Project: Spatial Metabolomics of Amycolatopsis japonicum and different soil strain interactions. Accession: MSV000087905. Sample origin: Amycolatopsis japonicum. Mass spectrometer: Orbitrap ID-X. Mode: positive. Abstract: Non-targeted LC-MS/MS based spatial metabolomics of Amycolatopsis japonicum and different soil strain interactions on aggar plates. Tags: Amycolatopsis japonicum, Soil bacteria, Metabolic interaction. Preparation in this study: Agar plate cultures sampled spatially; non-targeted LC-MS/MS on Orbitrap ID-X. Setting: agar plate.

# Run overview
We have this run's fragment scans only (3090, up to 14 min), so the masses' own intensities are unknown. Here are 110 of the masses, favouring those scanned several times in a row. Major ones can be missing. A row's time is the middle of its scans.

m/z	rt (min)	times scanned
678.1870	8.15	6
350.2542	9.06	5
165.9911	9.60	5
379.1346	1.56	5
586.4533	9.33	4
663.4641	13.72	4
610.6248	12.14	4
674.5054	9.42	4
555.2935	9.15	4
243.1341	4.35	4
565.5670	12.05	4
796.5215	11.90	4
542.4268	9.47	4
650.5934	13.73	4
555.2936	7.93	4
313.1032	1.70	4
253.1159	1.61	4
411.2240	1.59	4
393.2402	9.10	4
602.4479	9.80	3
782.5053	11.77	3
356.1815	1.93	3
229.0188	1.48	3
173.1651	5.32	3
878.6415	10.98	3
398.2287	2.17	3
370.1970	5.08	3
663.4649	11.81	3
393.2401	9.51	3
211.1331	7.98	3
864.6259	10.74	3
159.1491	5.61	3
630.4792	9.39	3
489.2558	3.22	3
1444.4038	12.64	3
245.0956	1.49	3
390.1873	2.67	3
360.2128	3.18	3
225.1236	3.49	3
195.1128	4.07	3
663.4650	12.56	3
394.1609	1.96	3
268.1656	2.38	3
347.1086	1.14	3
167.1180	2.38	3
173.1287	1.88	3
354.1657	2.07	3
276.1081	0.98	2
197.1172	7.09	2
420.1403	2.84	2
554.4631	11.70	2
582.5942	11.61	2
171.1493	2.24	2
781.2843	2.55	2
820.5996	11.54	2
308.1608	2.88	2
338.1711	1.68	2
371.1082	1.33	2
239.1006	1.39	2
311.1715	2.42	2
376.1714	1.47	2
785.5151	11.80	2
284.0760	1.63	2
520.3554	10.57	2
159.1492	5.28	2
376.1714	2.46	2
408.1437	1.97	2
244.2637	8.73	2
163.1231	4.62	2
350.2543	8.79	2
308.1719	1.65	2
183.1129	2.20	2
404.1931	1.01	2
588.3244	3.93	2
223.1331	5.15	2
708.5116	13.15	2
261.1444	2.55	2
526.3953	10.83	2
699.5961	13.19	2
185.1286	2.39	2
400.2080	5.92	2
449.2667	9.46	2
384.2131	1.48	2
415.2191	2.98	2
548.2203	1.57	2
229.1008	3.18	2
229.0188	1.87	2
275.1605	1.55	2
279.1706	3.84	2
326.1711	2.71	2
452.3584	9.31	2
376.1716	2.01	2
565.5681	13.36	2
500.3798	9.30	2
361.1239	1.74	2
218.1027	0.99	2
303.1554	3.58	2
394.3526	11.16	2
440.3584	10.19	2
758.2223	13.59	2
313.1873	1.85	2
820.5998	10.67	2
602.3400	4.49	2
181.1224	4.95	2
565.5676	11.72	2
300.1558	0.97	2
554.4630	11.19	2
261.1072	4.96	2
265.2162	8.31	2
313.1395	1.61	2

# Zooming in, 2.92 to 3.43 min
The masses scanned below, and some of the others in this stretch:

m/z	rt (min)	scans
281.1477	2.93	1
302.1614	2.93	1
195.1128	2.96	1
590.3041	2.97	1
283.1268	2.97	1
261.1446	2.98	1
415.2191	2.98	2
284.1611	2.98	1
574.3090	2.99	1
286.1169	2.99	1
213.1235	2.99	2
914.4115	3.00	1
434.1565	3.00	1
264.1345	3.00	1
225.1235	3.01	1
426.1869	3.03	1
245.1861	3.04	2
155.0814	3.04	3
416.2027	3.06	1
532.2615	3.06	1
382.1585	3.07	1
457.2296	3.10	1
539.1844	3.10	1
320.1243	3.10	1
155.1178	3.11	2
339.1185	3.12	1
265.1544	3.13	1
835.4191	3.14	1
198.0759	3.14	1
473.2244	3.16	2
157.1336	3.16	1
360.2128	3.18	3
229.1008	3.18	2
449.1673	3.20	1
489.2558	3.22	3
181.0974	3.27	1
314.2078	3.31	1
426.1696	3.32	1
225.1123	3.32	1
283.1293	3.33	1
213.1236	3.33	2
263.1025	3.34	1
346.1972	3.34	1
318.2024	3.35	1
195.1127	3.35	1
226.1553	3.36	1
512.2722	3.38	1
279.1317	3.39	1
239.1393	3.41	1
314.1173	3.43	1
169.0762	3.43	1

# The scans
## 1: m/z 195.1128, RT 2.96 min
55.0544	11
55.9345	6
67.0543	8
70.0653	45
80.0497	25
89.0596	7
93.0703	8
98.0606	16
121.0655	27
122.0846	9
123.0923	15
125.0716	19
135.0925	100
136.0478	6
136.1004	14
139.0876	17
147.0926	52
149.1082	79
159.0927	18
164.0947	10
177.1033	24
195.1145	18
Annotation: C10H15N2O2+; most likely C10H14N2O2 as [M+H]+. No structure assigned.
Annotated peaks:
- 195.1145 = precursor
- 164.0947 = C9H12N2O+•
- 135.0925 = C8H11N2+ (C2H4O2 lost)
- 125.0716 = C6H9N2O+ (C4H6O lost)
- 123.0923 = C7H11N2+ (C3H4O2 lost)
- 121.0655 = C8H9O+ (C2H6N2O lost)
- 98.0606 = C5H8NO+ (C5H7NO lost)
- 93.0703 = C7H9+
- 80.0497 = C5H6N+
- 70.0653 = C4H8N+
- 67.0543 = C5H7+
- 55.0544 = C4H7+
Possible structures for C10H14N2O2 [M+H]+ (probability):
- 0.06 2-methylacetate-3,5,6-trimethylpyrazine, CC(=O)OCc1nc(C)c(C)nc1C
- 0.06 3-(4,5,6,7-tetrahydro-1H-indazol-3-yl)propanoic acid, O=C(O)CCc1n[nH]c2c1CCCC2
- 0.88 something else

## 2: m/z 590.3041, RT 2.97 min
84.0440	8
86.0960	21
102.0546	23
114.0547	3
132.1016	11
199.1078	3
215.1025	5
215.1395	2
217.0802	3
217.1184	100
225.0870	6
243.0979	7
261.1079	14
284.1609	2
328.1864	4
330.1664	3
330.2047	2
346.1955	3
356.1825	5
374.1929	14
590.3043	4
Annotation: Low-mass fragments fit 132.1016 C6H14NO2+, 102.0546 C4H8NO2+, 86.0960 C5H12N+, 84.0440 C4H6NO+. Formula: undetermined. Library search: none.

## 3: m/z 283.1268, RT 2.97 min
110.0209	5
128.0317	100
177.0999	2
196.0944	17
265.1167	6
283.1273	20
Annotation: [M+Na]+ of C11H20N2O5; a weak lead is Leu-Glu, CC(C)CC(N)C(=O)NC(CCC(=O)O)C(=O)O or something close to it. Likely class: Carboxylic acids and derivatives. This ion alone may not settle the call.
Annotated peaks:
- 283.1273 = precursor
- 196.0944 = C8H15NNaO3+ (C3H5NO2 lost)
- 128.0317 = C3H7NNaO3+
- 110.0209 = C3H5NNaO2+

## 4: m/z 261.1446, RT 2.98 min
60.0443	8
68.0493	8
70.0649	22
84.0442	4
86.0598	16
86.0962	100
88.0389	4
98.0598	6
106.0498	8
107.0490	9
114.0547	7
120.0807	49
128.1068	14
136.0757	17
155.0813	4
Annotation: Appears at about the same time as scan 3, and the two masses fit one molecule, C11H20N2O5, as [M+Na]+ there and [M+H]+ here. [M+H]+ of C11H20N2O5; a weak lead is Leu-Glu, CC(C)CC(N)C(=O)NC(CCC(=O)O)C(=O)O or something close to it. Likely class: Carboxylic acids and derivatives.
Annotated peaks:
- 136.0757 = C8H10NO+
- 128.1068 = C7H14NO+
- 120.0807 = C8H10N+
- 114.0547 = C5H8NO2+
- 107.0490 = C7H7O+
- 106.0498 = C3H8NO3+
- 98.0598 = C5H8NO+
- 88.0389 = C3H6NO2+
- 86.0962 = C5H12N+
- 86.0598 = C4H8NO+
- 84.0442 = C4H6NO+
- 70.0649 = C4H8N+
- 68.0493 = C4H6N+
- 60.0443 = C2H6NO+

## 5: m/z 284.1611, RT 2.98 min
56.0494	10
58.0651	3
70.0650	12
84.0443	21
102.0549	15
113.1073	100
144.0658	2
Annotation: Ranked ion formulas (unconfirmed): C13H22N3O4+ 0.79. If right, neutral C13H21N3O4, [M+H]+. Under C13H22N3O4+: assigned product ions: 113.1073 C6H13N2+, 102.0549 C4H8NO2+, 84.0443 C4H6NO+, 70.0650 C4H8N+, 56.0494 C3H6N+. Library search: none.

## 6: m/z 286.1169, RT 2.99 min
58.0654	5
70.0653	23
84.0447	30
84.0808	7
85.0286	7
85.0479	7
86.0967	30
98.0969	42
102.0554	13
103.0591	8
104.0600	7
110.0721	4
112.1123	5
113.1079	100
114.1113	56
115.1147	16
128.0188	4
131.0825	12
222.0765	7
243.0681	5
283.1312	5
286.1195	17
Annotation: Low-mass fragments fit 112.1123 C7H14N+, 102.0554 C4H8NO2+, 98.0969 C6H12N+, 86.0967 C5H12N+, 85.0286 C4H5O2+, 84.0808 C5H10N+, 84.0447 C4H6NO+, 70.0653 C4H8N+. Formula: undetermined. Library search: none.

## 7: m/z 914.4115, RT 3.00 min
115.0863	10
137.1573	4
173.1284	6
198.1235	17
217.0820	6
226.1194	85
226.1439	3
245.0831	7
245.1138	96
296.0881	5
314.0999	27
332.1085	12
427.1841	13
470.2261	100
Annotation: Low-mass fragments fit 173.1284 C8H17N2O2+, 115.0863 C5H11N2O+. Formula: undetermined. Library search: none.

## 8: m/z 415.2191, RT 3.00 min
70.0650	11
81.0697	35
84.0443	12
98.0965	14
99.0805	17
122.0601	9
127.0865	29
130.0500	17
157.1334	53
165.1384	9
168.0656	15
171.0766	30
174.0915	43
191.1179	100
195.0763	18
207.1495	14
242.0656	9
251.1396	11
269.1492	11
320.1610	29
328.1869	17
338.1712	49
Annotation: Composition C18H31N4O7+; not identified further. This scan alone may not settle the call.
Annotated peaks:
- 338.1712 = C16H24N3O5+ (C2H7NO2 lost)
- 328.1869 = C15H26N3O5+ (C3H5NO2 lost)
- 320.1610 = C16H22N3O4+
- 269.1492 = C13H21N2O4+
- 251.1396 = C13H19N2O3+
- 242.0656 = C10H12NO6+
- 207.1495 = C12H19N2O+
- 195.0763 = C9H11N2O3+
- 191.1179 = C11H15N2O+
- 174.0915 = C11H12NO+
- 171.0766 = C7H11N2O3+
- 168.0656 = C8H10NO3+
- 165.1384 = C10H17N2+
- 157.1334 = C8H17N2O+
- 130.0500 = C5H8NO3+
- 127.0865 = C6H11N2O+
- 122.0601 = C7H8NO+
- 99.0805 = C6H11O+
- 98.0965 = C6H12N+
- 84.0443 = C4H6NO+
- 81.0697 = C6H9+
- 70.0650 = C4H8N+

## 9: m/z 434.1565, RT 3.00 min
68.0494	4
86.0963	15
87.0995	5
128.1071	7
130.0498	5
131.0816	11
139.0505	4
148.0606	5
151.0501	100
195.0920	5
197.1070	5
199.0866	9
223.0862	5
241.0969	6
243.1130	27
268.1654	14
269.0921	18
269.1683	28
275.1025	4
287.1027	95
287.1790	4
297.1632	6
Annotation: Low-mass fragments fit 148.0606 C5H10NO4+, 131.0816 C5H11N2O2+, 128.1071 C7H14NO+, 86.0963 C5H12N+. Ranked ion formulas (unconfirmed): C20H24N3O8+ 0.50. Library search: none.

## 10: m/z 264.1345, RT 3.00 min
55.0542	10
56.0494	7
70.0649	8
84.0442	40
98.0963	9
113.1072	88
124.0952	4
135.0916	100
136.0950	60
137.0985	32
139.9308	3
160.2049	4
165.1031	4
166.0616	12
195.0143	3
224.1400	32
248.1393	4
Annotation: Tentative composition C13H18N3O3+. This scan alone may not settle the call.
Annotated peaks:
- 166.0616 = C7H8N3O2+ (C6H10O lost)
- 135.0916 = C8H11N2+
- 113.1072 = C6H13N2+
- 98.0963 = C6H12N+
- 84.0442 = C4H6NO+
- 70.0649 = C4H8N+
- 56.0494 = C3H6N+
- 55.0542 = C4H7+

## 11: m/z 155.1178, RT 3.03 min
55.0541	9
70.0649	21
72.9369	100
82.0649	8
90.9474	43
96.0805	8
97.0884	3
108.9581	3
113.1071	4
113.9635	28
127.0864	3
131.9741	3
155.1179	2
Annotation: Tentative composition C8H15N2O+. Some main peaks are unassigned, so the spectrum may be mixed.

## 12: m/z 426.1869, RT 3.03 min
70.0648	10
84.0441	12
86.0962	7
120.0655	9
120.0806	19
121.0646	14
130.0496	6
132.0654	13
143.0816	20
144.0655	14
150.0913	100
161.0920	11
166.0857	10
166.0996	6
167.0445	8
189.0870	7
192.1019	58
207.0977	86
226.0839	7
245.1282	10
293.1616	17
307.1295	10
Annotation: Tentative composition C19H28N3O8+.
Annotated peaks:
- 307.1295 = C15H19N2O5+
- 293.1616 = C16H23NO4+•
- 245.1282 = C14H17N2O2+
- 207.0977 = C7H15N2O5+
- 192.1019 = C11H14NO2+
- 189.0870 = C7H13N2O4+
- 167.0445 = C7H7N2O3+
- 166.0857 = C9H12NO2+
- 161.0920 = C6H13N2O3+
- 150.0913 = C9H12NO+
- 144.0655 = C6H10NO3+
- 143.0816 = C6H11N2O2+
- 132.0654 = C5H10NO3+
- 130.0496 = C5H8NO3+
- 121.0646 = C8H9O+
- 120.0806 = C8H10N+
- 120.0655 = C4H10NO3+
- 86.0962 = C5H12N+
- 84.0441 = C4H6NO+
- 70.0648 = C4H8N+

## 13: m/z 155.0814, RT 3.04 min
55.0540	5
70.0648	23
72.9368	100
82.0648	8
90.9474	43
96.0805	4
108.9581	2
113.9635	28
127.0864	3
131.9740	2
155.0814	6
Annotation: Tentative composition C7H11N2O2+. Some main peaks are unassigned, so the spectrum may be mixed.

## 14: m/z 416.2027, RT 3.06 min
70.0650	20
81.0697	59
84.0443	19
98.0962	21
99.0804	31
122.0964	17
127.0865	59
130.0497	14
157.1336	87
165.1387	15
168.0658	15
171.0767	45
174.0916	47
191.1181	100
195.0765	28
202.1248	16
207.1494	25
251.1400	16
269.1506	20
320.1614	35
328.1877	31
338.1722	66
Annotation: Low-mass fragments fit 171.0767 C7H11N2O3+, 168.0658 C8H10NO3+, 165.1387 C10H17N2+, 157.1336 C8H17N2O+, 130.0497 C5H8NO3+, 127.0865 C6H11N2O+, 122.0964 C8H12N+, 99.0804 C6H11O+, 98.0962 C6H12N+, 84.0443 C4H6NO+, 81.0697 C6H9+, 70.0650 C4H8N+. Ranked ion formulas (unconfirmed): C18H30N3O8+ 0.37. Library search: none.

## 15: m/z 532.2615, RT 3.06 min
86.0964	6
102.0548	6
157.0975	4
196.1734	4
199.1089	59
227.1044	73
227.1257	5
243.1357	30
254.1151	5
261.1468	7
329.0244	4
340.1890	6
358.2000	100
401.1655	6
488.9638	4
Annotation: Low-mass fragments fit 102.0548 C4H8NO2+, 86.0964 C5H12N+. Formula: undetermined. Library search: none.

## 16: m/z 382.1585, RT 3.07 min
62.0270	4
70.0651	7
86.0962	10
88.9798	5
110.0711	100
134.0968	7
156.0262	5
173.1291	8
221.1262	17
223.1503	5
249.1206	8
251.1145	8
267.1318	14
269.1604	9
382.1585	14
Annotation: Low-mass fragments fit 134.0968 C9H12N+, 110.0711 C5H8N3+, 86.0962 C5H12N+, 70.0651 C4H8N+. Formula: undetermined. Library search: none.

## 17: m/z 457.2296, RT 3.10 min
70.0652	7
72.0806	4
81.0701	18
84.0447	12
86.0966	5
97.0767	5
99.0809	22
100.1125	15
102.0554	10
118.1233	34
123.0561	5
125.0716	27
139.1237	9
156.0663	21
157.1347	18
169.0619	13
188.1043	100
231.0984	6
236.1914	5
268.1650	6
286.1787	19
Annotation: Tentative composition C20H33N4O8+. This ion alone may not settle the call.
Annotated peaks:
- 286.1787 = C16H22N4O+•
- 268.1650 = C13H22N3O3+
- 156.0663 = C7H10NO3+
- 139.1237 = C8H15N2+
- 125.0716 = C6H9N2O+
- 123.0561 = C6H7N2O+
- 118.1233 = C6H16NO+
- 102.0554 = C4H8NO2+
- 100.1125 = C6H14N+
- 99.0809 = C6H11O+
- 97.0767 = C5H9N2+
- 86.0966 = C5H12N+
- 84.0447 = C4H6NO+
- 81.0701 = C6H9+
- 72.0806 = C4H10N+
- 70.0652 = C4H8N+

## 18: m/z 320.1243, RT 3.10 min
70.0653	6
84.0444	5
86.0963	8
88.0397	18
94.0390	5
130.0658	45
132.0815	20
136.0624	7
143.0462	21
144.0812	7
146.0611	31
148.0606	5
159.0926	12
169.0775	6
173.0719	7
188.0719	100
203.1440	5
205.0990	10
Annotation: Composition C15H18N3O5+; not identified further. This scan alone may not settle the call.

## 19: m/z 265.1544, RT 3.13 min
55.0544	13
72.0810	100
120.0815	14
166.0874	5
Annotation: [M+H]+ of C14H20N2O3; probably Valylphenylalanine, CC(C)C(N)C(=O)NC(Cc1ccccc1)C(=O)O or a near isomer. Likely class: Carboxylic acids and derivatives.
Annotated peaks:
- 120.0815 = C8H10N+
- 72.0810 = C4H10N+
- 55.0544 = C4H7+

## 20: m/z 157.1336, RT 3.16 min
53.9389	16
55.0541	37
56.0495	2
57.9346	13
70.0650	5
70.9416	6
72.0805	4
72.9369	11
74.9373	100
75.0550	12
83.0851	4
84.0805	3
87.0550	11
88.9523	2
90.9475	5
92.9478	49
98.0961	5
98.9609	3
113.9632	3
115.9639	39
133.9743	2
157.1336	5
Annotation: Tentative composition C8H17N2O+. This spectrum alone may not be enough to confirm it. Some main peaks are unassigned, so the spectrum may be mixed.

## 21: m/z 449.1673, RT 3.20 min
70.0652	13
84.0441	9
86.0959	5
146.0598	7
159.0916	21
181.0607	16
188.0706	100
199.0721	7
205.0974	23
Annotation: [M+H]+ of C20H24N4O8; probably NC(CCC(=O)O)C(=O)NC(CC(=O)O)C(=O)NC(Cc1c[nH]c2ccccc12)C(=O)O or a near isomer. Likely class: Polypeptides.
Annotated peaks:
- 205.0974 = C11H13N2O2+
- 188.0706 = C11H10NO2+
- 181.0607 = C8H9N2O3+
- 159.0916 = C10H11N2+
- 146.0598 = C9H8NO+
- 86.0959 = C5H12N+
- 84.0441 = C4H6NO+
- 70.0652 = C4H8N+

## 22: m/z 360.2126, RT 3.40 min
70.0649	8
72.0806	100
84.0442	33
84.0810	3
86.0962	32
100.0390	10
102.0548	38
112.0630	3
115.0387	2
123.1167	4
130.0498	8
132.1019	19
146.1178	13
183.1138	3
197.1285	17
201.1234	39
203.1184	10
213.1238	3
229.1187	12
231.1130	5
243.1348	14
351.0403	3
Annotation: [M+H]+ of C16H29N3O6; a weak lead is Glu-Val-Leu, CC(C)CC(NC(=O)C(NC(=O)C(N)CCC(=O)O)C(C)C)C(=O)O or something close to it.
Annotated peaks:
- 231.1130 = C13H15N2O2+
- 229.1187 = C10H17N2O4+
- 201.1234 = C9H17N2O3+
- 197.1285 = C10H17N2O2+
- 146.1178 = C7H16NO2+
- 132.1019 = C6H14NO2+
- 130.0498 = C5H8NO3+
- 123.1167 = C9H15+
- 102.0548 = C4H8NO2+
- 100.0390 = C4H6NO2+
- 86.0962 = C5H12N+
- 84.0442 = C4H6NO+
- 72.0806 = C4H10N+
- 70.0649 = C4H8N+

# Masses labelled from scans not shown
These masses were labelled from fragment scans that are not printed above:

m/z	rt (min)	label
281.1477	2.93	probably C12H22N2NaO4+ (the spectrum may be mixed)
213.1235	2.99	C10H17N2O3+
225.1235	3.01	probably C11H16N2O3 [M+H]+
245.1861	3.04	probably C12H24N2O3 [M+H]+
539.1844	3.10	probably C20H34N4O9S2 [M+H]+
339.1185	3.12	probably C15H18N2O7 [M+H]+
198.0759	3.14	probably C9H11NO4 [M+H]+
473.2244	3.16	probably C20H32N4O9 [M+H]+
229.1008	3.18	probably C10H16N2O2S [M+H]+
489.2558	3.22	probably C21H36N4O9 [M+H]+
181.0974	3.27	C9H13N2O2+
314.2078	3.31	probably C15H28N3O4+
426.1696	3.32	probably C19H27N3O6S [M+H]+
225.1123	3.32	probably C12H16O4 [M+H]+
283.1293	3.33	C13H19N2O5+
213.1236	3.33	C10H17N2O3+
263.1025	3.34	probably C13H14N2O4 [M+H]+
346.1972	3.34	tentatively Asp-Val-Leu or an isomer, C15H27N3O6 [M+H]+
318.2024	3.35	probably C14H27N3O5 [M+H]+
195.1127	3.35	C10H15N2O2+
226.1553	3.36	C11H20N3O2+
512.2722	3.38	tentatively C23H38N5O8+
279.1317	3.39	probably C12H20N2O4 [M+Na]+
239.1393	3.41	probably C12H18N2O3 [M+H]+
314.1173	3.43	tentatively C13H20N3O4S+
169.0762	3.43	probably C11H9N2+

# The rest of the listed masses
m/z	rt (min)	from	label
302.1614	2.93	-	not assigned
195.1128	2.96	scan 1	probably C10H14N2O2 [M+H]+
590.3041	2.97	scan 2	not assigned
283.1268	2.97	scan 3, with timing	probably [M+Na]+ of the molecule that gives 261.1446 (tentatively Leu-Glu or an isomer)
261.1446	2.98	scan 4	tentatively Leu-Glu or an isomer, C11H20N2O5 [M+H]+
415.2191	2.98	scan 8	probably C18H31N4O7+
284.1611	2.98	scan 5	not assigned
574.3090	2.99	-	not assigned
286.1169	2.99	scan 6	not assigned
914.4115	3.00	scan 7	not assigned
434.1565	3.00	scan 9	not assigned
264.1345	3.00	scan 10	tentatively C13H18N3O3+
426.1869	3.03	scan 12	tentatively C19H28N3O8+
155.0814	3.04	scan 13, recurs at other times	tentatively C7H11N2O2+ (the spectrum may be mixed) (perhaps background, or a peak's tail)
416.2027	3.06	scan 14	not assigned
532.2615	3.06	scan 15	not assigned
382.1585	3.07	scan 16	not assigned
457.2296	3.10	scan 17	tentatively C20H33N4O8+
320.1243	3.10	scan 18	probably C15H18N3O5+
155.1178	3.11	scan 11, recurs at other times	tentatively C8H15N2O+ (the spectrum may be mixed) (perhaps background, or a peak's tail)
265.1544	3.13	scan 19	likely Valylphenylalanine or an isomer, C14H20N2O3 [M+H]+
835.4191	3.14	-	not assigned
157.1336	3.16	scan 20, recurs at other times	tentatively C8H17N2O+ (the spectrum may be mixed) (perhaps background, or a peak's tail)
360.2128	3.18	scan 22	tentatively Glu-Val-Leu or an isomer, C16H29N3O6 [M+H]+
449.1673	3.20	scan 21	likely NC(CCC(=O)O)C(=O)NC(CC(=O)O)C(=O)NC(Cc1c[nH]c2ccccc12)C(=O)O or an isomer, C20H24N4O8 [M+H]+

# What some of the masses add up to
- At 2.98 min, 2 masses probably come from one molecule, tentatively Leu-Glu or an isomer (C11H20N2O5): 261.1446 [M+H]+ and 283.1268 [M+Na]+.